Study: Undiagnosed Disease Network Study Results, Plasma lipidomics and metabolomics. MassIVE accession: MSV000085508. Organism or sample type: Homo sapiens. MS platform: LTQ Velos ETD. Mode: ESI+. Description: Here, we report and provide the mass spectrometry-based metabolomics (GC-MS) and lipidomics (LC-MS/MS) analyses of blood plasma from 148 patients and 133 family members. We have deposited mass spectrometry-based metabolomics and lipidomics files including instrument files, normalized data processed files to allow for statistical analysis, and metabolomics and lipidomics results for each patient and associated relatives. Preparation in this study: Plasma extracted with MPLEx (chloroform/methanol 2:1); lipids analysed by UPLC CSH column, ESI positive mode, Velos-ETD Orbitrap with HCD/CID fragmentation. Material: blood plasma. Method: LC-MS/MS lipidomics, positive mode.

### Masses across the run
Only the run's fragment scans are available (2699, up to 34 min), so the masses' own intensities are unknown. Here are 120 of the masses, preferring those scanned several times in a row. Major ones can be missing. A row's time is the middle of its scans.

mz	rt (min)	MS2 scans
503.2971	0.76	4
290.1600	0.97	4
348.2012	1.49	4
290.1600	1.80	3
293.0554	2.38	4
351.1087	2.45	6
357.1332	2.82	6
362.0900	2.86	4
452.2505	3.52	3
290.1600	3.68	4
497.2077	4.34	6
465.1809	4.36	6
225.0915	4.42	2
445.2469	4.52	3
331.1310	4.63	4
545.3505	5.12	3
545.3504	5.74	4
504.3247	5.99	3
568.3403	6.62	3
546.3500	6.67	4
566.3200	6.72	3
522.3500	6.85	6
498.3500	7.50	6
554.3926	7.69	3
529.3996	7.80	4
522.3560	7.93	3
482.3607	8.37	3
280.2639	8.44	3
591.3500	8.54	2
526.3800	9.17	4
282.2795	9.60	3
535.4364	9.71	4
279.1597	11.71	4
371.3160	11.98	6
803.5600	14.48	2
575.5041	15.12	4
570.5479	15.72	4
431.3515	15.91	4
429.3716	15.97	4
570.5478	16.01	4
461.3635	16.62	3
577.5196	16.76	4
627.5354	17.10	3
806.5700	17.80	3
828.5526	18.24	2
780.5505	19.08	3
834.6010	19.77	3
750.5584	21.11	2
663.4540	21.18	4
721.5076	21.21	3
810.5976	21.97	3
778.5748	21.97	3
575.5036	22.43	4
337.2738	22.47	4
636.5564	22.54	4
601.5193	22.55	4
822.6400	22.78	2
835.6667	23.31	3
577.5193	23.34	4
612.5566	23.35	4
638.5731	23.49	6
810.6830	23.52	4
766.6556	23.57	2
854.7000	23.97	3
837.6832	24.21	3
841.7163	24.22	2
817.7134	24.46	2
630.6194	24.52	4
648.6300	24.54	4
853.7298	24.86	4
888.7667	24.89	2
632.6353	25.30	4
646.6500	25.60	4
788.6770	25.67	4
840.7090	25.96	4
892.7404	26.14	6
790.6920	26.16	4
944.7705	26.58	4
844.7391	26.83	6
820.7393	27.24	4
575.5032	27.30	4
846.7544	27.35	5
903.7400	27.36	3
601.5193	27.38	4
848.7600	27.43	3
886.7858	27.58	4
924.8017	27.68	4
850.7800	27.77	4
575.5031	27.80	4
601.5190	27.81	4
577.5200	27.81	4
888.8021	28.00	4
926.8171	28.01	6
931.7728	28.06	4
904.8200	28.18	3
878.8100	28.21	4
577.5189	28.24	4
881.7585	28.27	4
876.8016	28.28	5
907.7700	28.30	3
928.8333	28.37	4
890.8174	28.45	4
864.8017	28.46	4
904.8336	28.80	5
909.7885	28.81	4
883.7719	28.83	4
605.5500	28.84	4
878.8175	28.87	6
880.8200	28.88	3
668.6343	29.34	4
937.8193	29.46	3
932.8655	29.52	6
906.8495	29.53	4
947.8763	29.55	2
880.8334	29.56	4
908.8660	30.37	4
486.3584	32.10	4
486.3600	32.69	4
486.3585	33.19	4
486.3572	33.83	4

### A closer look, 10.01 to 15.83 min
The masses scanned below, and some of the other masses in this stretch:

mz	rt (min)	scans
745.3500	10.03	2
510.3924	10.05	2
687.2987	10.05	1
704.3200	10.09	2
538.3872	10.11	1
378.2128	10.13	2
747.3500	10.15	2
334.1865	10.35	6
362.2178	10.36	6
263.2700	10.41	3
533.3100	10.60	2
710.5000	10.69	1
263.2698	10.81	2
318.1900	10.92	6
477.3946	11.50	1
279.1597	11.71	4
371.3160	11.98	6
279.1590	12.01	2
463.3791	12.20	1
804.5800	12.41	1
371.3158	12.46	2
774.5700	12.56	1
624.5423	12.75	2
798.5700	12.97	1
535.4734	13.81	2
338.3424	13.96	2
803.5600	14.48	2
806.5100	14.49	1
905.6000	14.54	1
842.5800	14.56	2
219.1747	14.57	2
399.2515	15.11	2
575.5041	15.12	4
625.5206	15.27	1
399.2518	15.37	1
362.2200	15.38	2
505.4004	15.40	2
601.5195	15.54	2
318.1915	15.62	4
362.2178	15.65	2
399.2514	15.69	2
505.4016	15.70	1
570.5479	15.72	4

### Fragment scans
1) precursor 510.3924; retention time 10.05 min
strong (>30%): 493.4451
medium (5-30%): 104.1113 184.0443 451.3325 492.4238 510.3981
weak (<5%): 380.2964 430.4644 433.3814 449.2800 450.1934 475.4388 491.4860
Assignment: Tentative composition C26H57NO6P+. Some main peaks are unassigned, so the spectrum may be mixed.

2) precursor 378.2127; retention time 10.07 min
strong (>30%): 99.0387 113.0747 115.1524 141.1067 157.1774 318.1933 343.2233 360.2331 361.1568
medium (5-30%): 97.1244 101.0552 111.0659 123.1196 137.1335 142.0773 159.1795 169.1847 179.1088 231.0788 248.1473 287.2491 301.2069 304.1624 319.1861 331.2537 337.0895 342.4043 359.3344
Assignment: Tentative composition C17H32NO8+. A better scan would help confirm this. Some main peaks are unassigned, so the spectrum may be mixed.

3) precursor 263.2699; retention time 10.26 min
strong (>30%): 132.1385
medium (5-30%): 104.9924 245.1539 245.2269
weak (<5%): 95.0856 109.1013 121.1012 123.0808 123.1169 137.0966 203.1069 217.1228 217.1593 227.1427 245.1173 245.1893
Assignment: Tentative composition C14H35N2O2+.
Peaks:
  132.1385 C7H18NO+

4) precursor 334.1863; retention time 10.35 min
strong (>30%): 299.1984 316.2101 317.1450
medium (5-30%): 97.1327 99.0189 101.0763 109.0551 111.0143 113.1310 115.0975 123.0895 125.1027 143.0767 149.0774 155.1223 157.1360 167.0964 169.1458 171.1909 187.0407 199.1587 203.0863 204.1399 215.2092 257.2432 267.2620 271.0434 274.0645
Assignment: Low-mass fragments fit 115.0975 C4H11N4+, 99.0189 C3H3N2O2+. No confident formula. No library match.

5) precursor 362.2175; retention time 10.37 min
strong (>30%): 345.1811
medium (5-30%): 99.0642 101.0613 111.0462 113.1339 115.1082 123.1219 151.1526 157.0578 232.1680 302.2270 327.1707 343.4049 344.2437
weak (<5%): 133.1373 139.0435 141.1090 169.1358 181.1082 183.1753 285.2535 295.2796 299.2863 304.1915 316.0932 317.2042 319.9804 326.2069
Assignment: The ion is C17H32NO7+. A better scan would help confirm this.

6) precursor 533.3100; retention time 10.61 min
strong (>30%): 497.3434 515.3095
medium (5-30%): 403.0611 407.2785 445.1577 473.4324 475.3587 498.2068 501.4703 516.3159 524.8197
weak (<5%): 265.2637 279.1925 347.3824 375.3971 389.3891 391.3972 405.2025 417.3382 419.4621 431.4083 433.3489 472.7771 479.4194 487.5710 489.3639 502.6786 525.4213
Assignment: Tentative composition C30H45O8+. A better scan would help confirm this. Some main peaks are unassigned, so the spectrum may be mixed.

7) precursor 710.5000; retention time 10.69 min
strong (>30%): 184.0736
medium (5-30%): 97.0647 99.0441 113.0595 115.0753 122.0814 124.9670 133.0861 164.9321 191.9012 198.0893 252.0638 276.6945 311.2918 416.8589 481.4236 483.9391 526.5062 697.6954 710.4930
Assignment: Low-mass fragments fit 133.0861 C6H13O3+, 122.0814 C4H12NO3+, 115.0753 C6H11O2+, 99.0441 C5H7O2+. No confident formula. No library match.

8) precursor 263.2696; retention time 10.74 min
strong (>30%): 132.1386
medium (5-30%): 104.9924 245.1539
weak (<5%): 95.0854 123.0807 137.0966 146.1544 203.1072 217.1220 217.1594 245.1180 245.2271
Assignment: Tentative composition C14H35N2O2+.
Peaks:
  132.1386 C7H18NO+

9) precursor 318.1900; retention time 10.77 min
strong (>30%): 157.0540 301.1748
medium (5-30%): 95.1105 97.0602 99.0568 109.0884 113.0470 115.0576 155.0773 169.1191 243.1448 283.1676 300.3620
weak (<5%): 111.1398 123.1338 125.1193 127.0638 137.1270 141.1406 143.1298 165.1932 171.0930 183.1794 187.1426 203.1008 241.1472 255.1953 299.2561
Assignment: The ion is C15H28NO6+. A better scan would help confirm this. Some main peaks are unassigned, so the spectrum may be mixed.

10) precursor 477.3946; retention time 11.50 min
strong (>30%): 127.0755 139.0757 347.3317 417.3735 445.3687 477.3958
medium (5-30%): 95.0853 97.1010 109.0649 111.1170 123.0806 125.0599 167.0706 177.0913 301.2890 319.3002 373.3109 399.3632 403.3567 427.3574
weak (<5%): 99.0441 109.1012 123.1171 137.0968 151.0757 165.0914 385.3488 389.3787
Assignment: The ion is C30H53O4+.
Peaks:
  95.0853 C7H11+
  97.1010 C7H13+
  99.0441 C5H7O2+
  109.0649 C7H9O+
  109.1012 C8H13+
  111.1170 C8H15+
  123.0806 C8H11O+
  125.0599 C7H9O2+
  127.0755 C7H11O2+
  139.0757 C8H11O2+
  151.0757 C9H11O2+
  167.0706 C9H11O3+
  177.0913 C11H13O2+
  301.2890 C22H37+
  319.3002 C22H39O+
  347.3317 C24H43O+
  373.3109 C25H41O2+
  399.3632 C28H47O+ loss of C2H6O3
  403.3567 C27H47O2+ loss of C3H6O2
  417.3735 C28H49O2+ loss of C2H4O2
  427.3574 C29H47O2+
  445.3687 C29H49O3+ loss of CH4O
  477.3958 C30H53O4+ (precursor)

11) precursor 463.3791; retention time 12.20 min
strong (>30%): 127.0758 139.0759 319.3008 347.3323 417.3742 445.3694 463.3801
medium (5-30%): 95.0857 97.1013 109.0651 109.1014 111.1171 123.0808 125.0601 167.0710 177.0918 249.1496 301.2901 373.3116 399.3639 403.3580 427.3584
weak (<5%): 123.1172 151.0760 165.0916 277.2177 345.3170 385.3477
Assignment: The ion is C29H51O4+.
Peaks:
  95.0857 C7H11+
  97.1013 C7H13+
  109.0651 C7H9O+
  109.1014 C8H13+
  111.1171 C8H15+
  123.0808 C8H11O+
  123.1172 C9H15+
  125.0601 C7H9O2+
  127.0758 C7H11O2+
  139.0759 C8H11O2+
  151.0760 C9H11O2+
  167.0710 C9H11O3+
  177.0918 C11H13O2+
  249.1496 C15H21O3+
  301.2901 C22H37+
  319.3008 C22H39O+
  347.3323 C24H43O+
  373.3116 C25H41O2+ loss of C4H10O2
  385.3477 C27H45O+ loss of C2H6O3
  399.3639 C28H47O+ loss of CH2O2 + H2O
  403.3580 C27H47O2+ loss of C2H4O2
  417.3742 C28H49O2+ loss of CH2O2
  427.3584 C29H47O2+ loss of 2 H2O
  445.3694 C29H49O3+ loss of H2O
  463.3801 C29H51O4+ (precursor)

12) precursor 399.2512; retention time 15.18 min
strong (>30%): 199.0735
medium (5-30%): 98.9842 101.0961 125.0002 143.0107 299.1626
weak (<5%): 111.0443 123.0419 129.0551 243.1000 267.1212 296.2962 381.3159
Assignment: C18H39O7P, [M+H]+: Tri(butoxyethyl)phosphate or an isomer (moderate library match). CCCCOCCOP(=O)(OCCOCCCC)OCCOCCCC.
Peaks:
  98.9842 H4O4P+
  101.0961 C6H13O+
  125.0002 C2H6O4P+
  143.0107 C2H8O5P+
  199.0735 C6H16O5P+
  243.1000 C8H20O6P+
  299.1626 C12H28O6P+

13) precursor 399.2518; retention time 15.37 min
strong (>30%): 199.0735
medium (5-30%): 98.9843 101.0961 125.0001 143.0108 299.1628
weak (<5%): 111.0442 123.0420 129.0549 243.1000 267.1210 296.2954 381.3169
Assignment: [M+H]+ of C18H39O7P. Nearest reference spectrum Tri(butoxyethyl)phosphate, CCCCOCCOP(=O)(OCCOCCCC)OCCOCCCC; the fit is partial, so an isomer is as likely.
Peaks:
  98.9843 H4O4P+
  101.0961 C6H13O+
  125.0001 C2H6O4P+
  143.0108 C2H8O5P+
  199.0735 C6H16O5P+
  243.1000 C8H20O6P+
  299.1628 C12H28O6P+

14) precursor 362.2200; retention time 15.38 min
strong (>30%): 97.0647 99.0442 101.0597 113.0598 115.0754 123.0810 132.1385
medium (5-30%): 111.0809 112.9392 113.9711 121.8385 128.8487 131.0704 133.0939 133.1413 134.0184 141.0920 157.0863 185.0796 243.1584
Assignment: The ion is C17H32NO7+.
Peaks:
  97.0647 C6H9O+
  99.0442 C5H7O2+
  101.0597 C5H9O2+
  111.0809 C7H11O+
  113.0598 C6H9O2+
  115.0754 C6H11O2+
  123.0810 C8H11O+
  131.0704 C6H11O3+
  141.0920 C8H13O2+
  157.0863 C8H13O3+
  243.1584 C13H23O4+

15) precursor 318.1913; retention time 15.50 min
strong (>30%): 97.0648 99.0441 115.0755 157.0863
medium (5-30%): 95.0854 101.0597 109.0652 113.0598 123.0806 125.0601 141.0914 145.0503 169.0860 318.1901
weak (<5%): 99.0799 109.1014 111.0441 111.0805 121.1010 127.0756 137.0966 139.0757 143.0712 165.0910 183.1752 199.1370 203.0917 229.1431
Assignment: The ion is C15H28NO6+.
Peaks:
  95.0854 C7H11+
  97.0648 C6H9O+
  99.0441 C5H7O2+
  101.0597 C5H9O2+
  109.0652 C7H9O+
  111.0441 C6H7O2+
  113.0598 C6H9O2+
  115.0755 C6H11O2+
  123.0806 C8H11O+
  125.0601 C7H9O2+
  127.0756 C7H11O2+
  141.0914 C8H13O2+
  145.0503 C6H9O4+
  157.0863 C8H13O3+
  169.0860 C9H13O3+
  318.1901 C15H28NO6+ (precursor)

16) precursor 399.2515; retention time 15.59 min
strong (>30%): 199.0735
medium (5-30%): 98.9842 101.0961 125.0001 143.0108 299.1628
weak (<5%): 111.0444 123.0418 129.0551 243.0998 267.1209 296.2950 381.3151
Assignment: [M+H]+ of C18H39O7P. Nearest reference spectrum Tri(butoxyethyl)phosphate, CCCCOCCOP(=O)(OCCOCCCC)OCCOCCCC; the fit is partial, so an isomer is as likely.
Peaks:
  98.9842 H4O4P+
  101.0961 C6H13O+
  125.0001 C2H6O4P+
  143.0108 C2H8O5P+
  199.0735 C6H16O5P+
  243.0998 C8H20O6P+
  299.1628 C12H28O6P+

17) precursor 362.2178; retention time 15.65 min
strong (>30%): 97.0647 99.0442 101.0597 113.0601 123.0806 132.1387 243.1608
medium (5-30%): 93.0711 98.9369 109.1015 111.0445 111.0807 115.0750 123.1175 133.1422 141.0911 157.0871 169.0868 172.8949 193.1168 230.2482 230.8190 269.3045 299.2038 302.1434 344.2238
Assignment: The ion is C17H32NO7+.
Peaks:
  97.0647 C6H9O+
  99.0442 C5H7O2+
  101.0597 C5H9O2+
  109.1015 C8H13+
  111.0445 C6H7O2+
  111.0807 C7H11O+
  113.0601 C6H9O2+
  115.0750 C6H11O2+
  123.0806 C8H11O+
  123.1175 C9H15+
  141.0911 C8H13O2+
  157.0871 C8H13O3+
  169.0868 C9H13O3+
  230.2482 C14H32NO+

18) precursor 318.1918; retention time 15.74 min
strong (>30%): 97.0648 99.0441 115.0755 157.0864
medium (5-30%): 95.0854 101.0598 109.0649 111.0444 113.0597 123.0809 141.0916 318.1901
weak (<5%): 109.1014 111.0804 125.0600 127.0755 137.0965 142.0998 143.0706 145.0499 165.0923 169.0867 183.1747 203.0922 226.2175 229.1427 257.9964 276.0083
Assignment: Likely formula C15H24O6 ([M+NH4]+, ion C15H28NO6+).
Peaks:
  95.0854 C7H11+
  97.0648 C6H9O+
  99.0441 C5H7O2+
  101.0598 C5H9O2+
  109.0649 C7H9O+
  111.0444 C6H7O2+
  111.0804 C7H11O+
  113.0597 C6H9O2+
  115.0755 C6H11O2+
  123.0809 C8H11O+
  125.0600 C7H9O2+
  141.0916 C8H13O2+
  145.0499 C6H9O4+
  157.0864 C8H13O3+
  169.0867 C9H13O3+
  183.1747 C12H23O+
  318.1901 C15H28NO6+ (precursor)

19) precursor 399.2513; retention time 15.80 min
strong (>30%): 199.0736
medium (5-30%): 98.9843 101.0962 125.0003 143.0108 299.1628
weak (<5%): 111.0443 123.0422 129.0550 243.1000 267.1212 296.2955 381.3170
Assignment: Tentative: Tri(butoxyethyl)phosphate (C18H39O7P, [M+H]+), CCCCOCCOP(=O)(OCCOCCCC)OCCOCCCC, or a close isomer.
Peaks:
  98.9843 H4O4P+
  101.0962 C6H13O+
  125.0003 C2H6O4P+
  143.0108 C2H8O5P+
  199.0736 C6H16O5P+
  243.1000 C8H20O6P+
  299.1628 C12H28O6P+

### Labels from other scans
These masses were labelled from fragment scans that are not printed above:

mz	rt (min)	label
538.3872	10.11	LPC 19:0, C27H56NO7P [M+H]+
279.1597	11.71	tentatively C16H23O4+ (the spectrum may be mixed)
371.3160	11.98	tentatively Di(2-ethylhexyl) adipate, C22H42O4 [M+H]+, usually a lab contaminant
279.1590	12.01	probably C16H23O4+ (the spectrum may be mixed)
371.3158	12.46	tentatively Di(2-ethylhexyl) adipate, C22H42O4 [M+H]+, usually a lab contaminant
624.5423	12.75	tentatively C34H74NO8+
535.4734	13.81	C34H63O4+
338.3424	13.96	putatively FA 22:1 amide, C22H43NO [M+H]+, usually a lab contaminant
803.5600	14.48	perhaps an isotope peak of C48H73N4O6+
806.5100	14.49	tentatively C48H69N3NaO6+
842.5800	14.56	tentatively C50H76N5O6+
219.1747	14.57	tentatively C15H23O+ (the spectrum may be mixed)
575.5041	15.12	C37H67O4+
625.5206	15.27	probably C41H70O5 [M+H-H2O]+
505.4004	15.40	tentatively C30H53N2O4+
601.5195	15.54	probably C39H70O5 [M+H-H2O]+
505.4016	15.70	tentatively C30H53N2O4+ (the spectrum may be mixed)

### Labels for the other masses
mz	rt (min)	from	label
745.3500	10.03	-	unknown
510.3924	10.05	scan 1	tentatively C26H57NO6P+ (the spectrum may be mixed)
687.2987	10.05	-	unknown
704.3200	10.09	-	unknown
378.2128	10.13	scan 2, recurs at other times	tentatively C17H32NO8+ (the spectrum may be mixed) (perhaps background, or a peak's tail)
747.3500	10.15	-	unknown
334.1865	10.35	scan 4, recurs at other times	unknown (perhaps background, or a peak's tail)
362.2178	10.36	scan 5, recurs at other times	probably C17H32NO7+ (perhaps background, or a peak's tail)
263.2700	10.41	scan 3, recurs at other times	tentatively C14H35N2O2+ (perhaps background, or a peak's tail)
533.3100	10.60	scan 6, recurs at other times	tentatively C30H45O8+ (the spectrum may be mixed) (perhaps background, or a peak's tail)
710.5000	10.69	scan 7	unknown
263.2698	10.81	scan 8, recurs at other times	tentatively C14H35N2O2+ (perhaps background, or a peak's tail)
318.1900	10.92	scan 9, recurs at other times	probably C15H28NO6+ (the spectrum may be mixed) (perhaps background, or a peak's tail)
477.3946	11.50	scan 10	C30H53O4+
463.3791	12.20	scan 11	C29H51O4+
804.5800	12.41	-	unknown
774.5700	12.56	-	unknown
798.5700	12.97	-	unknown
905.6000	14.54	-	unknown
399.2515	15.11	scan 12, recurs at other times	tentatively Tri(butoxyethyl)phosphate or an isomer, C18H39O7P [M+H]+, usually a lab contaminant (perhaps background, or a peak's tail)
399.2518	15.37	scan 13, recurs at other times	tentatively Tri(butoxyethyl)phosphate or an isomer, C18H39O7P [M+H]+, usually a lab contaminant (perhaps background, or a peak's tail)
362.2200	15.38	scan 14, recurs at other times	C17H32NO7+ (perhaps background, or a peak's tail)
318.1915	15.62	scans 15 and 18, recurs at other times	probably C15H24O6 [M+NH4]+ (perhaps background, or a peak's tail)
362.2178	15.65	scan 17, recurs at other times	C17H32NO7+ (perhaps background, or a peak's tail)
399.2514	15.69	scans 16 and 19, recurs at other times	tentatively Tri(butoxyethyl)phosphate or an isomer, C18H39O7P [M+H]+, usually a lab contaminant (perhaps background, or a peak's tail)
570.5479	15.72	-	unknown